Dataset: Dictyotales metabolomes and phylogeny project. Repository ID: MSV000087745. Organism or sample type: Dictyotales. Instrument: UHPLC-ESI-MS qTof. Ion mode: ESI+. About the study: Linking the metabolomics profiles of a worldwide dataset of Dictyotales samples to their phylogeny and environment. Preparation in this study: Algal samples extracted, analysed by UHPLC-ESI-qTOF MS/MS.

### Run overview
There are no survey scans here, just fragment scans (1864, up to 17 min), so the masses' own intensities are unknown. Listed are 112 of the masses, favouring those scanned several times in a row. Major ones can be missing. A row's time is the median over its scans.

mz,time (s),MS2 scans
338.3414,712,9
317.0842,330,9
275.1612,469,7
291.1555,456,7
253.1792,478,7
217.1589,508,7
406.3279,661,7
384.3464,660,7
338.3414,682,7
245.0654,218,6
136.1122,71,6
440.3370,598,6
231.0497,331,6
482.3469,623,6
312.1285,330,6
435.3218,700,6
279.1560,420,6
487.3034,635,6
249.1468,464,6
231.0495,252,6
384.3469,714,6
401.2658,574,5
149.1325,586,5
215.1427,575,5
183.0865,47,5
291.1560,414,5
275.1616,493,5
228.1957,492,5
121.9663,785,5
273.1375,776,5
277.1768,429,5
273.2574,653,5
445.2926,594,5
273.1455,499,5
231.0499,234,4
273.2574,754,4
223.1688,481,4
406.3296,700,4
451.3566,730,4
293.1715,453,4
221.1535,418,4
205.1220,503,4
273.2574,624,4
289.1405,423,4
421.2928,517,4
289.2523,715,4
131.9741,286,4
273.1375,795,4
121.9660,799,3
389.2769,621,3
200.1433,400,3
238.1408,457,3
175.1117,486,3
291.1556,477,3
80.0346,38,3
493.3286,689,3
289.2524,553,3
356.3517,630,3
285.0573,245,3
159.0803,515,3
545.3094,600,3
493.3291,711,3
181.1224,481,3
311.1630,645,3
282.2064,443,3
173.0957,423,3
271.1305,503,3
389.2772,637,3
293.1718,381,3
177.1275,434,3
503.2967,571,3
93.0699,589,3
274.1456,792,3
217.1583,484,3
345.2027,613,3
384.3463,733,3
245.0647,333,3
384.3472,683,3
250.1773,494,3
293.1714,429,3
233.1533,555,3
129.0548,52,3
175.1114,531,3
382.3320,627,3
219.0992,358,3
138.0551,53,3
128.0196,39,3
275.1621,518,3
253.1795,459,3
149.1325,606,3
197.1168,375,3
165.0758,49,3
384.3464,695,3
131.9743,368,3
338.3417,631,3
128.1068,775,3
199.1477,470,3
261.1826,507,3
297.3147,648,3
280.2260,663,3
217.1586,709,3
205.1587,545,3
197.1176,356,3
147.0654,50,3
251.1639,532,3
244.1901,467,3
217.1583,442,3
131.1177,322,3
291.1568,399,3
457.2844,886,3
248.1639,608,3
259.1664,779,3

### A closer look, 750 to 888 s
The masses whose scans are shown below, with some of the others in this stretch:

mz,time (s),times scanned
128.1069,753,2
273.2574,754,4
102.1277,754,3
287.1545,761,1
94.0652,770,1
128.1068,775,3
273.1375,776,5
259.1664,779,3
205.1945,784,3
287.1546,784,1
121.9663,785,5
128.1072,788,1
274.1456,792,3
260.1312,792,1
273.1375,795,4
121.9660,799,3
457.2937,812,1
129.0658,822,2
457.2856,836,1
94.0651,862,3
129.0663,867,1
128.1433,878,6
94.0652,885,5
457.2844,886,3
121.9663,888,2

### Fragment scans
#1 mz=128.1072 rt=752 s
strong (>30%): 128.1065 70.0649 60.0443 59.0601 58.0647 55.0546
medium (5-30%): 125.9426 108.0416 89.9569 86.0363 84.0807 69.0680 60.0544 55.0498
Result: Tentative composition C7H14NO+. A better scan would help confirm this. Confidence 0.70.
Peak formulas, by exact mass: 55.0546 = C4H7+ (C3H7NO lost); 58.0647 = C3H8N+ (C4H6O lost); 60.0443 = C2H6NO+ (C5H8 lost); 70.0649 = C4H8N+ (C3H6O lost); 84.0807 = C5H10N+ (C2H4O lost); 128.1065 = precursor

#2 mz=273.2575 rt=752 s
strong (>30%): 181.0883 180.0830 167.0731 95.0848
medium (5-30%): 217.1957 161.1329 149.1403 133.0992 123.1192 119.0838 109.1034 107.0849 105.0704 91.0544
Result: Tentative composition C20H33+. A better scan would help confirm this. Some main peaks are unassigned, so the spectrum may be mixed.

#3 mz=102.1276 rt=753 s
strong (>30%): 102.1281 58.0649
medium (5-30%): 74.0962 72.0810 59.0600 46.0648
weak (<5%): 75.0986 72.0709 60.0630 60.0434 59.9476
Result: Likely Triethylamine, CCN(CC)CC (C6H15N, [M+H]+). Confidence 0.82. Class: Organonitrogen compounds.
Peak formulas, by exact mass: 46.0648 = C2H8N+ (C4H8 lost); 58.0649 = C3H8N+ (C3H8 lost); 72.0810 = C4H10N+ (C2H6 lost); 74.0962 = C4H12N+ (C2H4 lost); 102.1281 = precursor
Chance of each structure for C6H15N [M+H]+: 0.82 Triethylamine, CCN(CC)CC; 0.18 none of these

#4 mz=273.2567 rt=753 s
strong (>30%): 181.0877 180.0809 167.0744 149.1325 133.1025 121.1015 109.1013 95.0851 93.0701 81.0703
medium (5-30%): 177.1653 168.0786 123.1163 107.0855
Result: Tentative composition C20H33+.

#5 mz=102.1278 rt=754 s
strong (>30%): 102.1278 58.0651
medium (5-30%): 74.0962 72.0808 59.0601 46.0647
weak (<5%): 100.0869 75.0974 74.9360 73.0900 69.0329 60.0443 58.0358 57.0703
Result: Likely Triethylamine, CCN(CC)CC (C6H15N, [M+H]+). Confidence 0.82.
Peak formulas, by exact mass: 46.0647 = C2H8N+ (C4H8 lost); 58.0651 = C3H8N+ (C3H8 lost); 72.0808 = C4H10N+ (C2H6 lost); 74.0962 = C4H12N+ (C2H4 lost); 102.1278 = precursor
Chance of each structure for C6H15N [M+H]+: 0.82 Triethylamine, CCN(CC)CC; 0.18 none of these

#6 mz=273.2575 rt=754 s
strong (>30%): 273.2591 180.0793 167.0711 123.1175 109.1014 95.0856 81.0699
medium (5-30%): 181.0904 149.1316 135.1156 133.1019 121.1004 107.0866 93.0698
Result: Tentative composition C20H33+. Confidence 0.85.
Peak formulas, by exact mass: 81.0699 = C6H9+ (C14H24 lost); 93.0698 = C7H9+ (C13H24 lost); 95.0856 = C7H11+ (C13H22 lost); 109.1014 = C8H13+ (C12H20 lost); 121.1004 = C9H13+ (C11H20 lost); 123.1175 = C9H15+ (C11H18 lost); 133.1019 = C10H13+ (C10H20 lost); 149.1316 = C11H17+ (C9H16 lost); 273.2591 = precursor

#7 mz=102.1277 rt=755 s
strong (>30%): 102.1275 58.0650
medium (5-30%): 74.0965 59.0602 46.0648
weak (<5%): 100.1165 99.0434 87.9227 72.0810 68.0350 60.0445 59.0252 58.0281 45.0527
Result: Likely Triethylamine, CCN(CC)CC (C6H15N, [M+H]+). Confidence 0.82.
Peak formulas, by exact mass: 46.0648 = C2H8N+ (C4H8 lost); 58.0650 = C3H8N+ (C3H8 lost); 72.0810 = C4H10N+ (C2H6 lost); 74.0965 = C4H12N+ (C2H4 lost); 102.1275 = precursor
Chance of each structure for C6H15N [M+H]+: 0.82 Triethylamine, CCN(CC)CC; 0.18 none of these

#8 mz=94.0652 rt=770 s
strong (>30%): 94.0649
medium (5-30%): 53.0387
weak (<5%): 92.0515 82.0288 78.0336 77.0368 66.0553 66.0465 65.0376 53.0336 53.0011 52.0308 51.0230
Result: Ion formula C6H8N+; adduct and structure open. A better scan would help confirm this. Confidence 0.98.
Peak formulas, by exact mass: 51.0230 = C4H3+ (C2H5N lost); 53.0387 = C4H5+ (C2H3N lost); 65.0376 = C5H5+ (CH3N lost); 78.0336 = C5H4N+ (CH4 lost); 94.0649 = precursor

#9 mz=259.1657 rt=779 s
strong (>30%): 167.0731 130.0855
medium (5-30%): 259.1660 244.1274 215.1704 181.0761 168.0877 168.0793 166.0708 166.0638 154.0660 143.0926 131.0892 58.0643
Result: No confident match or formula.

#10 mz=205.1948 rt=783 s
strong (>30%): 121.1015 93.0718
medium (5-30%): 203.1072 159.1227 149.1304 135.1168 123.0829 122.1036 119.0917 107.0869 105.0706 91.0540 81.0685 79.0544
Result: Ion formula C15H25+; adduct and structure open. Confidence 1.00.
Peak formulas, by exact mass: 79.0544 = C6H7+ (C9H18 lost); 91.0540 = C7H7+ (C8H18 lost); 105.0706 = C8H9+ (C7H16 lost); 121.1015 = C9H13+ (C6H12 lost); 135.1168 = C10H15+ (C5H10 lost)

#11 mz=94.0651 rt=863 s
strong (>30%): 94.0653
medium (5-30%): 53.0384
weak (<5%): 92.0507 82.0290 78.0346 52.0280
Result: Ion formula C6H8N+; adduct and structure open. Confidence 0.92.
Peak formulas, by exact mass: 53.0384 = C4H5+ (C2H3N lost); 78.0346 = C5H4N+ (CH4 lost); 94.0653 = precursor

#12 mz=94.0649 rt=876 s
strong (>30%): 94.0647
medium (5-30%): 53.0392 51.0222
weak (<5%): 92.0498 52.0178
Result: Ion formula C6H8N+; adduct and structure open. Confidence 1.00.
Peak formulas, by exact mass: 51.0222 = C4H3+ (C2H5N lost); 52.0178 = C3H2N+ (C3H6 lost); 53.0392 = C4H5+ (C2H3N lost); 94.0647 = precursor

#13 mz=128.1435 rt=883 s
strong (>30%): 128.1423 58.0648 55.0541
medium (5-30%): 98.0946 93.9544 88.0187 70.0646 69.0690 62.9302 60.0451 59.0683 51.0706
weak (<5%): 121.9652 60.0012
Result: Likely formula C8H17N ([M+H]+, ion C8H18N+). Confidence 0.91.
Peak formulas, by exact mass: 55.0541 = C4H7+ (C4H11N lost); 58.0648 = C3H8N+ (C5H10 lost); 69.0690 = C5H9+ (C3H9N lost); 70.0646 = C4H8N+ (C4H10 lost); 128.1423 = precursor

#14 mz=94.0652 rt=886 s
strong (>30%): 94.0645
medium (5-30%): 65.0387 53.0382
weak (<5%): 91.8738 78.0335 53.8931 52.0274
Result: Ion formula C6H8N+; adduct and structure open. Confidence 1.00.
Peak formulas, by exact mass: 53.0382 = C4H5+ (C2H3N lost); 65.0387 = C5H5+ (CH3N lost); 78.0335 = C5H4N+ (CH4 lost); 94.0645 = precursor

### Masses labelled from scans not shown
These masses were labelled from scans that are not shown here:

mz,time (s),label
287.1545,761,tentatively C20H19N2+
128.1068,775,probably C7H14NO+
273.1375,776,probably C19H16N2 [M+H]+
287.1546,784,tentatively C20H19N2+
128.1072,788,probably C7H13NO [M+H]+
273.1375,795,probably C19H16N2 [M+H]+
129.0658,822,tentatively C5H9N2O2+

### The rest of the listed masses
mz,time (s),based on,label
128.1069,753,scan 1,tentatively C7H14NO+
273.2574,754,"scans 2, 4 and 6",tentatively C20H33+ (the spectrum may be mixed)
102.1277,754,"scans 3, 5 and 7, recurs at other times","likely Triethylamine, C6H15N [M+H]+, usually a lab contaminant (perhaps background, or a peak's tail)"
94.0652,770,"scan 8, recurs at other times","probably C6H8N+ (perhaps background, or a peak's tail)"
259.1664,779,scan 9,unknown
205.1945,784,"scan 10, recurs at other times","C15H25+ (perhaps background, or a peak's tail)"
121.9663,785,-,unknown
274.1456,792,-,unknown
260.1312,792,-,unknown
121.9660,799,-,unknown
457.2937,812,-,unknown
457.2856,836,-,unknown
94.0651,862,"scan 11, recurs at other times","C6H8N+ (perhaps background, or a peak's tail)"
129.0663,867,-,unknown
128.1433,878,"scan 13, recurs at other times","probably C8H17N [M+H]+ (perhaps background, or a peak's tail)"
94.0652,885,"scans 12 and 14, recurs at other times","C6H8N+ (perhaps background, or a peak's tail)"
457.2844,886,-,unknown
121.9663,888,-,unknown